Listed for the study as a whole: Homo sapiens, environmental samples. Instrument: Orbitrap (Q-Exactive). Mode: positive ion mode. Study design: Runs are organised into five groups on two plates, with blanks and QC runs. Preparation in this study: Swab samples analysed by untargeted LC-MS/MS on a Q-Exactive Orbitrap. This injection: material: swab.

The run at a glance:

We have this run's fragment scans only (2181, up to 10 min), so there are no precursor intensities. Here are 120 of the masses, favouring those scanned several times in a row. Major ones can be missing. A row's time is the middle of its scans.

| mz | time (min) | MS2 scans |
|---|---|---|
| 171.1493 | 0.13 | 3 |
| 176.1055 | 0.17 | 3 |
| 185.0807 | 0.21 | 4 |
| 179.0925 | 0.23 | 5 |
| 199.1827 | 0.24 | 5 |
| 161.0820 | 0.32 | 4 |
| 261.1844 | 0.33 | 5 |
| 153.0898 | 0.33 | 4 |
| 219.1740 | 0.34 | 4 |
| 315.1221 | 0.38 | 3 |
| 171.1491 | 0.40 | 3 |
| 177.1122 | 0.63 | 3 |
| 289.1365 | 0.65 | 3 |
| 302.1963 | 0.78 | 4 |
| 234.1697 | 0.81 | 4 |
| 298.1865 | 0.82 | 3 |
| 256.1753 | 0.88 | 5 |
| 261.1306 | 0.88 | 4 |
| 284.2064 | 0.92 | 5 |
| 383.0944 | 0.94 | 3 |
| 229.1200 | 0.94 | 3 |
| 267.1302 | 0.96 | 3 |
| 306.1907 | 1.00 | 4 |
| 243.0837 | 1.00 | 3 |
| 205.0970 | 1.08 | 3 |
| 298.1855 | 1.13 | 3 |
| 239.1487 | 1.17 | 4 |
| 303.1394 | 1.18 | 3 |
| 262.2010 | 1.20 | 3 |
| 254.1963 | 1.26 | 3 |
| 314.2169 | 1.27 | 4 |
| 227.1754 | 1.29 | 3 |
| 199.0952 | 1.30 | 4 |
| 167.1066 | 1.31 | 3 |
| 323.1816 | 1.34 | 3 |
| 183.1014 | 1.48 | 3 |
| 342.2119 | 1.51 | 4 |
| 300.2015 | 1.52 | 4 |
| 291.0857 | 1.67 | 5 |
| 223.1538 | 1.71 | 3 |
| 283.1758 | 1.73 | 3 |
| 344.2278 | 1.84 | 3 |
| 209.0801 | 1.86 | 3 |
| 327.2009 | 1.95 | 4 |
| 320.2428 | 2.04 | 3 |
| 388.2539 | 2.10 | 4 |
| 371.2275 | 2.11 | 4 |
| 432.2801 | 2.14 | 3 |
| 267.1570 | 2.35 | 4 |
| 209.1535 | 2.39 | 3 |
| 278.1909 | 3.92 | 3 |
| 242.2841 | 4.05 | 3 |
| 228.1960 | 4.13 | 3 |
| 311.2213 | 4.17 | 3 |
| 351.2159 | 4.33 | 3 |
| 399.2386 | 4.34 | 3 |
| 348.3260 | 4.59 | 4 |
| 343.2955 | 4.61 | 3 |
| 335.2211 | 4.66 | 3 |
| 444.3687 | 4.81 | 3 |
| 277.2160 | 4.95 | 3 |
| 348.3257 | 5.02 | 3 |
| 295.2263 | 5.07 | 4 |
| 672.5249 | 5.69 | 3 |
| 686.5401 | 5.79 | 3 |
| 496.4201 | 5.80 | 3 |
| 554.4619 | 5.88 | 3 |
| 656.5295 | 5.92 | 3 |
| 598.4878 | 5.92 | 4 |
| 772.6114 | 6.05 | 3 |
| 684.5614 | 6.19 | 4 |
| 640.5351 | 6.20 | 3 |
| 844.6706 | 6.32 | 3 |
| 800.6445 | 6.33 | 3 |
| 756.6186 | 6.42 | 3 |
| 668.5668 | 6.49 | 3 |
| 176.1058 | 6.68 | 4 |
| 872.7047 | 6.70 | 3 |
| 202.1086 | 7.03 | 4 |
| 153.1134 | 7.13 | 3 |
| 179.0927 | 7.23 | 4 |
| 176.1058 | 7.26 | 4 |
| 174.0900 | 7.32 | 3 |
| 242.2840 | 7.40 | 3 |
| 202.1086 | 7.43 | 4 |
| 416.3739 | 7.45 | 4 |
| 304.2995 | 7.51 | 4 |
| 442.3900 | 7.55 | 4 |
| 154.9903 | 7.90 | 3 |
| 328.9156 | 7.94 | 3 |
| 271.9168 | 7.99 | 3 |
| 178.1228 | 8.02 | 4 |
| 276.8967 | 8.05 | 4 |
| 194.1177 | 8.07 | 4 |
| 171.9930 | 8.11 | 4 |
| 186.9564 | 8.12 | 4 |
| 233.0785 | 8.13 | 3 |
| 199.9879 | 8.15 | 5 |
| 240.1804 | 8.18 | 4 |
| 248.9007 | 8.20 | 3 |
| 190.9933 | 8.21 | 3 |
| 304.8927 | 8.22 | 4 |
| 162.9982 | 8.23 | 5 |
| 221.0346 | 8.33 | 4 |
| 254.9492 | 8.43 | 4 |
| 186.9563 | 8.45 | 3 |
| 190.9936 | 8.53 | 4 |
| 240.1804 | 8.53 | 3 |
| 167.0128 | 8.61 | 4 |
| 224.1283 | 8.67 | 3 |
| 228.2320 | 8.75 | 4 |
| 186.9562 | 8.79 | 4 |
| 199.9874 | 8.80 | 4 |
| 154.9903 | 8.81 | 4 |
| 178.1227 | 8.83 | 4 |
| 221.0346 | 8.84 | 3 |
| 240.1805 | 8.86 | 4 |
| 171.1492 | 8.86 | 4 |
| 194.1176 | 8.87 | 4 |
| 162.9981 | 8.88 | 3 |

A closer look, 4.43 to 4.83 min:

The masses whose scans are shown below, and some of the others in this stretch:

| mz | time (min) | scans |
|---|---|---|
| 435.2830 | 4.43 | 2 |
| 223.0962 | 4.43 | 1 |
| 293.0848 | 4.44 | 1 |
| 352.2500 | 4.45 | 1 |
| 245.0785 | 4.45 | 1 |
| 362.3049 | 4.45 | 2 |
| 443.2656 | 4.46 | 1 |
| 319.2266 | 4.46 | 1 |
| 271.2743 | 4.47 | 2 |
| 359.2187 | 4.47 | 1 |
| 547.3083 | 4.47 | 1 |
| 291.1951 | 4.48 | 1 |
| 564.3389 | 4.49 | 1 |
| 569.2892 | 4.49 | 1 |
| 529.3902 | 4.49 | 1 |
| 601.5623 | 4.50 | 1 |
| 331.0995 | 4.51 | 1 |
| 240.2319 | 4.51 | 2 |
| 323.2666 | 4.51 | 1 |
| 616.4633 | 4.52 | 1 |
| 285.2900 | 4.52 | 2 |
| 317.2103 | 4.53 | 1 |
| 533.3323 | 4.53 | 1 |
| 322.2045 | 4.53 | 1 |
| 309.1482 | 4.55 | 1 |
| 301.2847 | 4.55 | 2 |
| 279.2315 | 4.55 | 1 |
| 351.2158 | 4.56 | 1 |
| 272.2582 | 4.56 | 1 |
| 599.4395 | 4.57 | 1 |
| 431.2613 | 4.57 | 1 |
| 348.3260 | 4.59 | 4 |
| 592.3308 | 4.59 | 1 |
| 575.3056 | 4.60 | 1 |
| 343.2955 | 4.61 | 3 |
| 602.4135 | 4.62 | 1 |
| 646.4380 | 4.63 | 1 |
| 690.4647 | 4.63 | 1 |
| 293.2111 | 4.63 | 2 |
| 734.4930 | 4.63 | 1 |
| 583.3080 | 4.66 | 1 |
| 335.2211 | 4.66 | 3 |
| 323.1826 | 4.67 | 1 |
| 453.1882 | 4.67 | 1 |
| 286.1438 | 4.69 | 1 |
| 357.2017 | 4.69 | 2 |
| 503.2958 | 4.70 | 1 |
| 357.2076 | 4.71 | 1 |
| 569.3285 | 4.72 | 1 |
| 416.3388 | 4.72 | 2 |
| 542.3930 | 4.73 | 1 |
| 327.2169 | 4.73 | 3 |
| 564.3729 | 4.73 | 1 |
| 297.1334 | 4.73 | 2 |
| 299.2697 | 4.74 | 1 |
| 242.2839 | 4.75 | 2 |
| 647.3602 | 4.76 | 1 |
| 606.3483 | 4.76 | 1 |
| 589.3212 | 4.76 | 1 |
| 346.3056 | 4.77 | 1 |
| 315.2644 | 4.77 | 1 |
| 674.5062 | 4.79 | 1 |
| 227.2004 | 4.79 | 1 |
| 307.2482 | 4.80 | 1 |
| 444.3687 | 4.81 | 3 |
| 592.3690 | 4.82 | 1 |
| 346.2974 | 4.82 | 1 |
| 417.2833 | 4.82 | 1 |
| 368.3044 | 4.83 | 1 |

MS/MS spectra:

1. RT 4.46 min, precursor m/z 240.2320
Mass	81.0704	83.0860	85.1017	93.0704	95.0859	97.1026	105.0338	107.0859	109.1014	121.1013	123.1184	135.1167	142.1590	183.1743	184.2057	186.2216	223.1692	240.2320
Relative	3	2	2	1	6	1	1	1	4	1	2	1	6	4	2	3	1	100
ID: Ion formula C15H30NO+; adduct and structure open. Confidence 0.97.
Peak formulas, by exact mass:
- 81.0704 C6H9+
- 83.0860 C6H11+
- 85.1017 C6H13+
- 93.0704 C7H9+
- 95.0859 C7H11+
- 107.0859 C8H11+
- 109.1014 C8H13+
- 121.1013 C9H13+
- 142.1590 C9H20N+ (C6H10O lost)
- 183.1743 C12H23O+ (C3H7N lost)
- 184.2057 C12H26N+ (C3H4O lost)
- 186.2216 C12H28N+ (C3H2O lost)
- 240.2320 C15H30NO+ precursor

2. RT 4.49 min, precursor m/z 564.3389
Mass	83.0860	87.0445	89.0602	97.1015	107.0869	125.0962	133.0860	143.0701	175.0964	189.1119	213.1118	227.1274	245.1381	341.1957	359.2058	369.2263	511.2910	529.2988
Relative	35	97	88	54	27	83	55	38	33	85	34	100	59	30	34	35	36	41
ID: Tentative composition C27H50NO11+.
Peak formulas, by exact mass:
- 83.0860 C6H11+
- 87.0445 C4H7O2+
- 89.0602 C4H9O2+
- 97.1015 C7H13+
- 125.0962 C8H13O+
- 143.0701 C7H11O3+
- 175.0964 C8H15O4+
- 189.1119 C9H17O4+
- 213.1118 C11H17O4+
- 227.1274 C12H19O4+
- 245.1381 C12H21O5+
- 341.1957 C18H29O6+
- 359.2058 C18H31O7+
- 369.2263 C20H33O6+
- 511.2910 C27H43O9+ (2 H2O + NH3 lost)
- 529.2988 C27H45O10+ (H2O + NH3 lost)

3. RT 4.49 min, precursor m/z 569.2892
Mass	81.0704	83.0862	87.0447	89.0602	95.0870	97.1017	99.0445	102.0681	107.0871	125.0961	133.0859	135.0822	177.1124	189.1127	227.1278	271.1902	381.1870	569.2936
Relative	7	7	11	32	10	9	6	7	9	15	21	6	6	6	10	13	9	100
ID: Tentative composition C27H46NaO11+. This ion alone may not settle the call. Confidence 0.69.
Peak formulas, by exact mass:
- 81.0704 C6H9+
- 83.0862 C6H11+
- 87.0447 C4H7O2+
- 89.0602 C4H9O2+
- 97.1017 C7H13+
- 99.0445 C5H7O2+
- 125.0961 C8H13O+
- 177.1124 C8H17O4+
- 189.1127 C9H17O4+
- 227.1278 C12H19O4+
- 271.1902 C15H27O4+
- 381.1870 C18H30NaO7+
- 569.2936 C27H46NaO11+ precursor

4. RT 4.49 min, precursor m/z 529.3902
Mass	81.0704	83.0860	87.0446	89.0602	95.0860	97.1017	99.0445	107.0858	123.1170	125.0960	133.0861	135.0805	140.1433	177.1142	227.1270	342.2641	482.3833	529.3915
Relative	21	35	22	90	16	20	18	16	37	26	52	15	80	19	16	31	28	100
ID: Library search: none. Formula: undetermined. By mass alone: 140.1433 C9H18N+, 123.1170 C9H15+, 107.0858 C8H11+, 99.0445 C5H7O2+, 97.1017 C7H13+, 95.0860 C7H11+, 89.0602 C4H9O2+, 87.0446 C4H7O2+, 83.0860 C6H11+, 81.0704 C6H9+. Possible markers: 89.0602 (polyethylene glycol unit).

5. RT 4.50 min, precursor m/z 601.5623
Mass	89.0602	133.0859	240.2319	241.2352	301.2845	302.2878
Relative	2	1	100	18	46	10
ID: Tentative composition C34H73N4O4+. Confidence 0.87.
Peak formulas, by exact mass:
- 240.2319 C15H30NO+
- 301.2845 C17H37N2O2+

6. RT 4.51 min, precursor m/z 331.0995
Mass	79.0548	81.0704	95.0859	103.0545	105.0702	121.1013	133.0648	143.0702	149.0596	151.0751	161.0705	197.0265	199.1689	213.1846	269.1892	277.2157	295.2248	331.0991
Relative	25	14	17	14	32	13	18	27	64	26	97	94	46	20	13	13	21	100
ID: Ion formula C18H19O4S+; adduct and structure open. Confidence 0.96.
Peak formulas, by exact mass:
- 79.0548 C6H7+
- 81.0704 C6H9+
- 95.0859 C7H11+
- 103.0545 C8H7+
- 105.0702 C8H9+
- 121.1013 C9H13+
- 133.0648 C9H9O+
- 143.0702 C7H11O3+
- 149.0596 C9H9O2+
- 151.0751 C9H11O2+
- 197.0265 C9H9O3S+
- 331.0991 C18H19O4S+ precursor

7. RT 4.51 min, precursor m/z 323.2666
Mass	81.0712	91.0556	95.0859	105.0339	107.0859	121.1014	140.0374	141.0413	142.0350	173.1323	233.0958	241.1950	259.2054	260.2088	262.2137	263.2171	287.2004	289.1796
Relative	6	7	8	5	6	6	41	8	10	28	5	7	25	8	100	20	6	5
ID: Likely lauramidopropyl dimethylamine oxide, CCCCCCCCCCCC(=O)NCCC[N+](C)(C)[O-] or a close isomer (C17H36N2O2, [M+Na]+). Confidence 0.71. Likely class: Fatty Acyls. This ion alone may not settle the call.
Peak formulas, by exact mass:
- 95.0859 C7H11+
- 107.0859 C8H11+
- 121.1014 C9H13+
- 173.1323 C13H17+
- 262.2137 C15H29NNaO+ (C2H7NO lost)

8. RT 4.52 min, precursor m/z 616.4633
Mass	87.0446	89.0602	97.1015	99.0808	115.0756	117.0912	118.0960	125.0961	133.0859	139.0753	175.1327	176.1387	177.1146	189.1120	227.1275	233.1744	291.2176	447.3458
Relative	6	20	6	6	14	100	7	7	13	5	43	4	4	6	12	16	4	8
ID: Likely PPG (10), CC(O)COC(C)COC(C)COC(C)COC(C)COC(C)COC(C)COC(C)COC(C)COC(C)CO or a close isomer (C30H62O11, [M+NH4]+). Confidence 0.87.
Candidates for C30H62O11 [M+NH4]+, with the chance of each:
- 46% PPG (10), CC(O)COC(C)COC(C)COC(C)COC(C)COC(C)COC(C)COC(C)COC(C)COC(C)CO
- 5% CC(O)COC(C)COC(C)COC(C)COC(C)COCC(C)OCC(C)OCC(C)OCC(C)OCC(C)O
- 49% other
Peak formulas, by exact mass:
- 87.0446 C4H7O2+
- 89.0602 C4H9O2+
- 97.1015 C7H13+
- 99.0808 C6H11O+
- 115.0756 C6H11O2+
- 117.0912 C6H13O2+
- 125.0961 C8H13O+
- 139.0753 C8H11O2+
- 175.1327 C9H19O3+
- 189.1120 C9H17O4+
- 227.1275 C12H19O4+
- 233.1744 C12H25O4+
- 291.2176 C15H31O5+

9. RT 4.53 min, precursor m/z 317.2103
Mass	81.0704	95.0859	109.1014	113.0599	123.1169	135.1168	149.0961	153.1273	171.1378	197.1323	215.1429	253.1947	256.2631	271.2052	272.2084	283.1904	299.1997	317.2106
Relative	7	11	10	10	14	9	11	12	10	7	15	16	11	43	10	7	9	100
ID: Ion formula C20H29O3+; adduct and structure open. Confidence 1.00.
Peak formulas, by exact mass:
- 81.0704 C6H9+
- 95.0859 C7H11+
- 109.1014 C8H13+
- 113.0599 C6H9O2+
- 123.1169 C9H15+
- 135.1168 C10H15+
- 149.0961 C10H13O+
- 153.1273 C10H17O+
- 171.1378 C10H19O2+
- 197.1323 C15H17+
- 215.1429 C15H19O+
- 253.1947 C19H25+ (CH2O2 + H2O lost)
- 271.2052 C19H27O+ (CH2O2 lost)
- 299.1997 C20H27O2+ (H2O lost)
- 317.2106 C20H29O3+ precursor

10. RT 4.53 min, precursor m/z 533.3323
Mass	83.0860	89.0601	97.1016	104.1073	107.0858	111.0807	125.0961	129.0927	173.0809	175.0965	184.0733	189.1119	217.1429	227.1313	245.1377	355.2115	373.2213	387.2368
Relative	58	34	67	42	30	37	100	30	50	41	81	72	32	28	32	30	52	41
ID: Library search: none. Formula: undetermined. By mass alone: 111.0807 C7H11O+, 107.0858 C8H11+, 104.1073 C5H14NO+, 97.1016 C7H13+, 89.0601 C4H9O2+, 83.0860 C6H11+. Possible markers: 104.1073 (choline), 89.0601 (polyethylene glycol unit).

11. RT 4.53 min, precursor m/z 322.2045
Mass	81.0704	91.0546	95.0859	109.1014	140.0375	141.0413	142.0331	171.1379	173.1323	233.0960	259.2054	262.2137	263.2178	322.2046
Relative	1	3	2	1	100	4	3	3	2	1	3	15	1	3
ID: Ion C15H32NO4S+, likely [M+H]+ of C15H31NO4S; structure open. Confidence 0.97.
Candidates for C15H31NO4S [M+H]+, with the chance of each:
- 51% 2-[dodecanoyl(methyl)amino]ethanesulfonic acid, CCCCCCCCCCCC(=O)N(C)CCS(=O)(=O)O
- 49% other
Peak formulas, by exact mass:
- 140.0375 C3H10NO3S+
- 322.2046 C15H32NO4S+ precursor

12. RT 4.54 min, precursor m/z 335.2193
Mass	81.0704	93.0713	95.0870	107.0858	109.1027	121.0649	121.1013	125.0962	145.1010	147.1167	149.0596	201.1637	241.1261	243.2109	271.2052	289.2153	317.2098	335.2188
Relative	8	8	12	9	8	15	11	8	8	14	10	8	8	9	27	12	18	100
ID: C20H30O4, [M+H]+: C=CC1(C)CC(O)C2(CCC3C(C)(C(=O)O)CCCC3(C)C2=O)C1 or an isomer (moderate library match).
Peak formulas, by exact mass:
- 107.0858 C8H11+
- 121.1013 C9H13+
- 125.0962 C8H13O+
- 145.1010 C11H13+
- 147.1167 C11H15+
- 201.1637 C15H21+
- 243.2109 C18H27+ (C2H4O4 lost)
- 271.2052 C19H27O+ (CH2O2 + H2O lost)
- 289.2153 C19H29O2+ (CH2O2 lost)
- 317.2098 C20H29O3+ (H2O lost)
- 335.2188 C20H31O4+ precursor

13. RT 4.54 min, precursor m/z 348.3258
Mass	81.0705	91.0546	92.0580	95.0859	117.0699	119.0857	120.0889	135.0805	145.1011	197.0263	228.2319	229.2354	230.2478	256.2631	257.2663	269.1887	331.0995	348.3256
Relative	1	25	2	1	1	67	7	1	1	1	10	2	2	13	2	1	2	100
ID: Ion formula C23H42NO+; adduct and structure open. Confidence 0.99. Likely class: Benzene and substituted derivatives.
Peak formulas, by exact mass:
- 91.0546 C7H7+
- 119.0857 C9H11+
- 228.2319 C14H30NO+
- 256.2631 C16H34NO+ (C7H8 lost)
- 348.3256 C23H42NO+ precursor

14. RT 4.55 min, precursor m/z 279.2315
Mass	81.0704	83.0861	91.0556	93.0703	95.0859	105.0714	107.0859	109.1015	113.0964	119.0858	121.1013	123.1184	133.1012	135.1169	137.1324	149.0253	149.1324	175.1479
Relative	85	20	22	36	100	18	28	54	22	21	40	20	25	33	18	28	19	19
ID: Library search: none. Formula candidates: C18H31O2+, score 0.89. Under C18H31O2+: assigned ions: 175.1479 C13H19+, 149.1324 C11H17+, 137.1324 C10H17+, 135.1169 C10H15+, 121.1013 C9H13+, 119.0858 C9H11+, 113.0964 C7H13O+, 109.1015 C8H13+, 107.0859 C8H11+, 95.0859 C7H11+, 93.0703 C7H9+, 83.0861 C6H11+, 81.0704 C6H9+.

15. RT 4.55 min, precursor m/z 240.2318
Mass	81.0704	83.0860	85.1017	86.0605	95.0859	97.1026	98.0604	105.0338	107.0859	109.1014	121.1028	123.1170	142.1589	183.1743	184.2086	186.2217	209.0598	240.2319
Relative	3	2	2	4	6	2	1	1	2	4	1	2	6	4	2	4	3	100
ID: Ion formula C15H30NO+; adduct and structure open. Possibly formed in the source. Confidence 0.97.
Peak formulas, by exact mass:
- 81.0704 C6H9+
- 83.0860 C6H11+
- 85.1017 C6H13+
- 86.0605 C4H8NO+
- 95.0859 C7H11+
- 98.0604 C5H8NO+
- 107.0859 C8H11+
- 109.1014 C8H13+
- 123.1170 C9H15+
- 142.1589 C9H20N+ (C6H10O lost)
- 183.1743 C12H23O+ (C3H7N lost)
- 186.2217 C12H28N+ (C3H2O lost)
- 240.2319 C15H30NO+ precursor

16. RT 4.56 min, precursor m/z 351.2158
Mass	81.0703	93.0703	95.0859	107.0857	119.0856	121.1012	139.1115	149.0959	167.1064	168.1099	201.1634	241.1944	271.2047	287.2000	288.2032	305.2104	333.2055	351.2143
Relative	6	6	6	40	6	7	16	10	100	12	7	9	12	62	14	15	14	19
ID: Ion formula C20H31O5+; adduct and structure open. Confidence 1.00.
Peak formulas, by exact mass:
- 81.0703 C6H9+
- 93.0703 C7H9+
- 95.0859 C7H11+
- 107.0857 C8H11+
- 119.0856 C9H11+
- 121.1012 C9H13+
- 139.1115 C9H15O+
- 149.0959 C10H13O+
- 167.1064 C10H15O2+
- 201.1634 C15H21+
- 241.1944 C18H25+
- 271.2047 C19H27O+ (CH4O4 lost)
- 287.2000 C19H27O2+ (CH2O2 + H2O lost)
- 305.2104 C19H29O3+ (CH2O2 lost)
- 333.2055 C20H29O4+ (H2O lost)
- 351.2143 C20H31O5+ precursor

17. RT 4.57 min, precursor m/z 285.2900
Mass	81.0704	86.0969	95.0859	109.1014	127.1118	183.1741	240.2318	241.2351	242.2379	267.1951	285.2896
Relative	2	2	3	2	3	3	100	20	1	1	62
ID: Likely N-[3-(Dimethylamino)propyl]dodecanamide, CCCCCCCCCCCC(=O)NCCCN(C)C or a close isomer (C17H36N2O, [M+H]+). Confidence 0.90.
Peak formulas, by exact mass:
- 240.2318 C15H30NO+ (C2H7N lost)
- 285.2896 C17H37N2O+ precursor

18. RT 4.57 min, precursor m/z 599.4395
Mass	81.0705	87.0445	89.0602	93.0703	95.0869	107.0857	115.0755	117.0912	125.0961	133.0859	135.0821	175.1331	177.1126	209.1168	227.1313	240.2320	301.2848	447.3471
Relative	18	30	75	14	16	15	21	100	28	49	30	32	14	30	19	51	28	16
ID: Likely PPG (10), CC(O)COC(C)COC(C)COC(C)COC(C)COC(C)COC(C)COC(C)COC(C)COC(C)CO or a close isomer (C30H62O11, [M+H]+). This scan alone may not settle the call. Confidence 0.81.
Candidates for C30H62O11 [M+H]+, with the chance of each:
- 41% PPG (10), CC(O)COC(C)COC(C)COC(C)COC(C)COC(C)COC(C)COC(C)COC(C)COC(C)CO
- 7% CC(O)COC(C)COC(C)COC(C)COC(C)COCC(C)OCC(C)OCC(C)OCC(C)OCC(C)O
- 52% other
Peak formulas, by exact mass:
- 81.0705 C6H9+
- 87.0445 C4H7O2+
- 89.0602 C4H9O2+
- 93.0703 C7H9+
- 107.0857 C8H11+
- 115.0755 C6H11O2+
- 117.0912 C6H13O2+
- 125.0961 C8H13O+
- 175.1331 C9H19O3+
- 177.1126 C8H17O4+
- 209.1168 C12H17O3+

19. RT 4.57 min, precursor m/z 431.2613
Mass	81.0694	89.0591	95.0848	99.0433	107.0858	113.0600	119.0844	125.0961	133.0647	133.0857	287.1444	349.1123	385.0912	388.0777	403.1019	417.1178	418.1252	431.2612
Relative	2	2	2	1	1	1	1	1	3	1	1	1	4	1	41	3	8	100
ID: Ion formula C20H40NaO8+; adduct and structure open. This ion alone may not settle the call.

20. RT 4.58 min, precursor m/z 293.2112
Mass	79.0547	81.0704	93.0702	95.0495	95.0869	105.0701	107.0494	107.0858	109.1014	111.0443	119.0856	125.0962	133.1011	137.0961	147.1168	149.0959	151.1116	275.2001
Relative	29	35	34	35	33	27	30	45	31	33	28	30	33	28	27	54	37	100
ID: Ion formula C18H29O3+; adduct and structure open. Confidence 1.00.
Peak formulas, by exact mass:
- 79.0547 C6H7+
- 81.0704 C6H9+
- 93.0702 C7H9+
- 95.0495 C6H7O+
- 105.0701 C8H9+
- 107.0494 C7H7O+
- 107.0858 C8H11+
- 109.1014 C8H13+
- 111.0443 C6H7O2+
- 119.0856 C9H11+
- 125.0962 C8H13O+
- 137.0961 C9H13O+
- 147.1168 C11H15+
- 149.0959 C10H13O+
- 151.1116 C10H15O+
- 275.2001 C18H27O2+ (H2O lost)

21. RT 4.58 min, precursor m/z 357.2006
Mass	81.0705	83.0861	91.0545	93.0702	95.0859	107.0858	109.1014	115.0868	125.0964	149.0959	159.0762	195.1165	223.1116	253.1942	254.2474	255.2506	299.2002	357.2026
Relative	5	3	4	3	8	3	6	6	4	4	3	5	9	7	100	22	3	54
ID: Appears at about the same time as scan 12, and the two masses fit one molecule, C20H30O4, as [M+H]+ there and [M+Na]+ here. Without that clue: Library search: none. Formula: undetermined. By mass alone: 115.0868 C5H11N2O+, 109.1014 C8H13+, 95.0859 C7H11+, 81.0705 C6H9+.

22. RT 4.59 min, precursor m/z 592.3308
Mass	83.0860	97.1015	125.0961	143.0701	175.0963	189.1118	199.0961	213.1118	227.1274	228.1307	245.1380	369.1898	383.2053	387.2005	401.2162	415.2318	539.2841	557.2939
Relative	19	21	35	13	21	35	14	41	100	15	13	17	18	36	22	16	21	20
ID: Tentative composition C28H50NO12+.
Peak formulas, by exact mass:
- 83.0860 C6H11+
- 97.1015 C7H13+
- 125.0961 C8H13O+
- 143.0701 C7H11O3+
- 175.0963 C8H15O4+
- 189.1118 C9H17O4+
- 199.0961 C10H15O4+
- 213.1118 C11H17O4+
- 227.1274 C12H19O4+
- 245.1380 C12H21O5+
- 369.1898 C19H29O7+
- 383.2053 C20H31O7+
- 387.2005 C19H31O8+
- 401.2162 C20H33O8+
- 415.2318 C21H35O8+
- 539.2841 C28H43O10+ (2 H2O + NH3 lost)
- 557.2939 C28H45O11+ (H2O + NH3 lost)

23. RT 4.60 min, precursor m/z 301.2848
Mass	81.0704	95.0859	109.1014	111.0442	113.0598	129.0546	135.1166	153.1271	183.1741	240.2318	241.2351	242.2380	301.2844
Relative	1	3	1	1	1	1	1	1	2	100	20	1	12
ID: Comes out with scan 7, and together they fit one molecule, C17H36N2O2, as [M+Na]+ there and [M+H]+ here. Likely lauramidopropyl dimethylamine oxide, CCCCCCCCCCCC(=O)NCCC[N+](C)(C)[O-] or a close isomer (C17H36N2O2, [M+H]+). Confidence 0.76.
Peak formulas, by exact mass:
- 240.2318 C15H30NO+ (C2H7NO lost)
- 301.2844 C17H37N2O2+ precursor

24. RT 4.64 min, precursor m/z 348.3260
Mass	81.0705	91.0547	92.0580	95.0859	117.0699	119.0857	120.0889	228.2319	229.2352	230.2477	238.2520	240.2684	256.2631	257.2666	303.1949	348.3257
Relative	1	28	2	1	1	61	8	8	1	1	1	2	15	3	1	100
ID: Ion formula C23H42NO+; adduct and structure open. Confidence 0.99.
Peak formulas, by exact mass:
- 91.0547 C7H7+
- 119.0857 C9H11+
- 228.2319 C14H30NO+
- 256.2631 C16H34NO+ (C7H8 lost)
- 348.3257 C23H42NO+ precursor

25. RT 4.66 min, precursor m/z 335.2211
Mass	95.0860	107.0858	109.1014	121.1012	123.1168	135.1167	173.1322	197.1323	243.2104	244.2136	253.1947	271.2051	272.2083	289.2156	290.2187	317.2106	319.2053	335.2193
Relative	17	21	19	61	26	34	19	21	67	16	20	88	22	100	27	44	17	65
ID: [M+H]+ of C20H30O4; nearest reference C=CC1(C)CC(O)C2(CCC3C(C)(C(=O)O)CCCC3(C)C2=O)C1, or a close isomer.
Peak formulas, by exact mass:
- 107.0858 C8H11+
- 109.1014 C8H13+
- 121.1012 C9H13+
- 123.1168 C9H15+
- 135.1167 C10H15+
- 173.1322 C13H17+
- 243.2104 C18H27+ (C2H4O4 lost)
- 253.1947 C19H25+
- 271.2051 C19H27O+ (CH2O2 + H2O lost)
- 289.2156 C19H29O2+ (CH2O2 lost)
- 317.2106 C20H29O3+ (H2O lost)
- 335.2193 C20H31O4+ precursor

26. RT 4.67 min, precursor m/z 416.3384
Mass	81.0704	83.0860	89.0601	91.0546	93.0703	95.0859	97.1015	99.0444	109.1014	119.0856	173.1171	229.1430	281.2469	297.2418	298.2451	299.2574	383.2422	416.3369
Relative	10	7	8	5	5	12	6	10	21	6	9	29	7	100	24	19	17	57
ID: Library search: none. Formula candidates: C23H46NO5+, score 0.45. By mass alone: 119.0856 C9H11+, 109.1014 C8H13+, 99.0444 C5H7O2+, 97.1015 C7H13+, 95.0859 C7H11+, 93.0703 C7H9+, 91.0546 C7H7+, 89.0601 C4H9O2+, 83.0860 C6H11+, 81.0704 C6H9+.

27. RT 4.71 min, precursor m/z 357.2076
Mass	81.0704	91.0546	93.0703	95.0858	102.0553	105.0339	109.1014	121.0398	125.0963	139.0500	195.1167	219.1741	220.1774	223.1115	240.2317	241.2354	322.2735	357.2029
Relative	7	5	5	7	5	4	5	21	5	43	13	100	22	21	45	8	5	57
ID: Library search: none. Formula: undetermined. By mass alone: 139.0500 C6H7N2O2+, 109.1014 C8H13+, 95.0858 C7H11+, 91.0546 C7H7+, 81.0704 C6H9+.

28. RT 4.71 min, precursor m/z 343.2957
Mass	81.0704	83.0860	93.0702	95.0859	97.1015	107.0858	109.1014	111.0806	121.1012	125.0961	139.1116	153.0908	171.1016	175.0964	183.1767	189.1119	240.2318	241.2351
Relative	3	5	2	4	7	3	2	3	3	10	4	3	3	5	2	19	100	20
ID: Ion formula C19H39N2O3+; adduct and structure open. Confidence 0.99.
Peak formulas, by exact mass:
- 83.0860 C6H11+
- 97.1015 C7H13+
- 125.0961 C8H13O+
- 139.1116 C9H15O+
- 240.2318 C15H30NO+

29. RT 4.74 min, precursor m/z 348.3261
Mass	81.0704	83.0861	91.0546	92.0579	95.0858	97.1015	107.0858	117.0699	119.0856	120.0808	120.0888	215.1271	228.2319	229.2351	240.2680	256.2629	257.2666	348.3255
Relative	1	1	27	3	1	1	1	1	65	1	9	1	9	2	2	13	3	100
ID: Ion formula C23H42NO+; adduct and structure open. Confidence 0.99.
Peak formulas, by exact mass:
- 91.0546 C7H7+
- 119.0856 C9H11+
- 228.2319 C14H30NO+
- 256.2629 C16H34NO+ (C7H8 lost)
- 348.3255 C23H42NO+ precursor

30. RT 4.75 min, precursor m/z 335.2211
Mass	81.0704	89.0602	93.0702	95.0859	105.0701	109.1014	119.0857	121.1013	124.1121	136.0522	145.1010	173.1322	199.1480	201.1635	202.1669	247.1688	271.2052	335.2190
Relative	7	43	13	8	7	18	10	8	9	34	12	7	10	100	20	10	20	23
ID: Ion formula C20H31O4+; adduct and structure open. Confidence 1.00.
Peak formulas, by exact mass:
- 81.0704 C6H9+
- 93.0702 C7H9+
- 95.0859 C7H11+
- 105.0701 C8H9+
- 109.1014 C8H13+
- 119.0857 C9H11+
- 121.1013 C9H13+
- 136.0522 C8H8O2+•
- 145.1010 C11H13+
- 173.1322 C13H17+
- 199.1480 C15H19+
- 201.1635 C15H21+
- 247.1688 C16H23O2+ (C4H8O2 lost)
- 271.2052 C19H27O+ (CH2O2 + H2O lost)
- 335.2190 C20H31O4+ precursor

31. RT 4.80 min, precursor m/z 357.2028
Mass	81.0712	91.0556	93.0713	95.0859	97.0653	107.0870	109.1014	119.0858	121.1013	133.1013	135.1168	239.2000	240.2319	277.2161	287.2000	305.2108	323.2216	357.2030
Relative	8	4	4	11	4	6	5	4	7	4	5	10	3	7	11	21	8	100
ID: This mass peaks at the same time as that of scan 12, and together they fit one molecule, C20H30O4, as [M+H]+ there and [M+Na]+ here. So this ion is probably C20H30NaO4+.
Peak formulas, by exact mass:
- 95.0859 C7H11+
- 97.0653 C6H9O+
- 109.1014 C8H13+
- 119.0858 C9H11+
- 121.1013 C9H13+
- 135.1168 C10H15+
- 239.2000 C15H27O2+
- 277.2161 C18H29O2+ (C2HNaO2 lost)
- 357.2030 C20H30NaO4+ precursor

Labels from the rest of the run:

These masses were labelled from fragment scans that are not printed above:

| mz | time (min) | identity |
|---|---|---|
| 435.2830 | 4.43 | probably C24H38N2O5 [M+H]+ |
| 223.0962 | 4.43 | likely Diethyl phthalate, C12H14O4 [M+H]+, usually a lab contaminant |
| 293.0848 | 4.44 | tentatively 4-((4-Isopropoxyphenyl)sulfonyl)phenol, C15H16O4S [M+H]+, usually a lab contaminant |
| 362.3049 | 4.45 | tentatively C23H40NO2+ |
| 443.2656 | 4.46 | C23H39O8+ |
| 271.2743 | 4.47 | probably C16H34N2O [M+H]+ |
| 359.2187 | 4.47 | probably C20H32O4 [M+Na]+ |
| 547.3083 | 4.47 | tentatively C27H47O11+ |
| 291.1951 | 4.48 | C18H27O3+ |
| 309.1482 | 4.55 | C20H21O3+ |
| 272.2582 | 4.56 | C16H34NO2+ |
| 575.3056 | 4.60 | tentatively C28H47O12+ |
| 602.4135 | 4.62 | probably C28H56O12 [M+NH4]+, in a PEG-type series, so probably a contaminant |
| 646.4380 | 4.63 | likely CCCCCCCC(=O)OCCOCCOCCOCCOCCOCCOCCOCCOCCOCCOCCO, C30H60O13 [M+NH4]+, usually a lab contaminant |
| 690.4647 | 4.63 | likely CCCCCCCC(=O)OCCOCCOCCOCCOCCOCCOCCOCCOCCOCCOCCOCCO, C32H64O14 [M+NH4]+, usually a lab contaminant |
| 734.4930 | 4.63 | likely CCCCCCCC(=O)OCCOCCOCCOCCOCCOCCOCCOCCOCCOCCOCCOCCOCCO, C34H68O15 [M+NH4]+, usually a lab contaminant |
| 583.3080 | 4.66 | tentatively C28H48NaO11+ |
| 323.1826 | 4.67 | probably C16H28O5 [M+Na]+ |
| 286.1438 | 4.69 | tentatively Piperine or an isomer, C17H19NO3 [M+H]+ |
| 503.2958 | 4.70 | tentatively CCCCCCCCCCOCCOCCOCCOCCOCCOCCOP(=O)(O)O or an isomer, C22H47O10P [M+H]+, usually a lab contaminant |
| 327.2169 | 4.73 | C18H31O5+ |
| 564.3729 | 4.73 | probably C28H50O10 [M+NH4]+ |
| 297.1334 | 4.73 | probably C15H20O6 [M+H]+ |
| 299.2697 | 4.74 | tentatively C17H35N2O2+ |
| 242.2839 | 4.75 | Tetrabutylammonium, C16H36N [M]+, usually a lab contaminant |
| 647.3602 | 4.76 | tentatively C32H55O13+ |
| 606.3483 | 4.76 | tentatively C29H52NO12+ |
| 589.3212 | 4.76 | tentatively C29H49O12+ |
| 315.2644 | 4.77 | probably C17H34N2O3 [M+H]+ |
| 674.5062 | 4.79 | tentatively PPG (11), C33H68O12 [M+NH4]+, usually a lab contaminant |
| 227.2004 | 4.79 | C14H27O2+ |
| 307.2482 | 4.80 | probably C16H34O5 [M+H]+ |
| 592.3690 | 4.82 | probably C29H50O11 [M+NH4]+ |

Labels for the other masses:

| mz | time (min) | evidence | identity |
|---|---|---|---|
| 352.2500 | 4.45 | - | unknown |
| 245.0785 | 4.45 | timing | probably [M+Na]+ of the molecule that gives 223.0962 (likely Diethyl phthalate), usually a lab contaminant |
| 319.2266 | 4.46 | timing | probably [M+H-H2O]+ of the molecule that gives 359.2187 (C20H32O4) |
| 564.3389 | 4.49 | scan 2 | tentatively C27H50NO11+ |
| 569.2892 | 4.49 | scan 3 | tentatively C27H46NaO11+ |
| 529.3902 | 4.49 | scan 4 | unknown |
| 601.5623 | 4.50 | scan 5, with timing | probably [2M+H]+ of the molecule that gives 301.2847 (likely lauramidopropyl dimethylamine oxide or an isomer), usually a lab contaminant |
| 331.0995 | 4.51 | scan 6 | C18H19O4S+ |
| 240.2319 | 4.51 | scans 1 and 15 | C15H30NO+ |
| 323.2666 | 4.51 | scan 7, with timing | probably [M+Na]+ of the molecule that gives 301.2847 (likely lauramidopropyl dimethylamine oxide or an isomer), usually a lab contaminant |
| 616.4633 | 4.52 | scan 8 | likely PPG (10) or an isomer, C30H62O11 [M+NH4]+, usually a lab contaminant |
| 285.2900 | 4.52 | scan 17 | likely N-[3-(Dimethylamino)propyl]dodecanamide or an isomer, C17H36N2O [M+H]+, usually a lab contaminant |
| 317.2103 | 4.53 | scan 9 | C20H29O3+ |
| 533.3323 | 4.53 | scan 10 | unknown |
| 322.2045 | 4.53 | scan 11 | probably C15H31NO4S [M+H]+ |
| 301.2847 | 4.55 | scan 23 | likely lauramidopropyl dimethylamine oxide or an isomer, C17H36N2O2 [M+H]+, usually a lab contaminant |
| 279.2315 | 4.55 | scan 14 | unknown |
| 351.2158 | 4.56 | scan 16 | C20H31O5+ |
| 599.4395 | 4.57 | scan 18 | likely PPG (10) or an isomer, C30H62O11 [M+H]+, usually a lab contaminant |
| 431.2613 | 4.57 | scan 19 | probably C20H40NaO8+ |
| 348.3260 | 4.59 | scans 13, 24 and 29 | C23H42NO+ |
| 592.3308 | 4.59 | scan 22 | tentatively C28H50NO12+ |
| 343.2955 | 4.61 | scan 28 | C19H39N2O3+ |
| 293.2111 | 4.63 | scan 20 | C18H29O3+ |
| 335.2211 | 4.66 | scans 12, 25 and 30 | tentatively C=CC1(C)CC(O)C2(CCC3C(C)(C(=O)O)CCCC3(C)C2=O)C1 or an isomer, C20H30O4 [M+H]+ |
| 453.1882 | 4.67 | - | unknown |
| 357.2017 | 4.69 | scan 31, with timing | probably [M+Na]+ of the molecule that gives 335.2211 (C20H30O4) |
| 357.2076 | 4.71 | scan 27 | unknown |
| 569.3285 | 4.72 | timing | probably [M+Na]+ of the molecule that gives 564.3729 (C28H50O10) |
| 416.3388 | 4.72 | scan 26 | unknown |
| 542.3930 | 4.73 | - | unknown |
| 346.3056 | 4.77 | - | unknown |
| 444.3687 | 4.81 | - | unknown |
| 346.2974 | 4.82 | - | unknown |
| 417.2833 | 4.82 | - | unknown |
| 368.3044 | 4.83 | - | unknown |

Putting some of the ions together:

- At 4.43 min, 2 masses probably come from one molecule, likely Diethyl phthalate (C12H14O4), usually a lab contaminant: 223.0962 [M+H]+ and 245.0785 [M+Na]+.
- At 4.47 min, 2 masses probably come from one molecule, C20H32O4: 359.2187 [M+Na]+ and 319.2266 [M+H-H2O]+.
- At 4.55 min, 3 masses probably come from one molecule, likely lauramidopropyl dimethylamine oxide or an isomer (C17H36N2O2), usually a lab contaminant: 301.2847 [M+H]+, 323.2666 [M+Na]+ and 601.5623 [2M+H]+.
- At 4.66 min, 2 masses probably come from one molecule, tentatively C=CC1(C)CC(O)C2(CCC3C(C)(C(=O)O)CCCC3(C)C2=O)C1 or an isomer (C20H30O4): 335.2211 [M+H]+ and 357.2017 [M+Na]+.
- At 4.73 min, 2 masses probably come from one molecule, C28H50O10: 564.3729 [M+NH4]+ and 569.3285 [M+Na]+.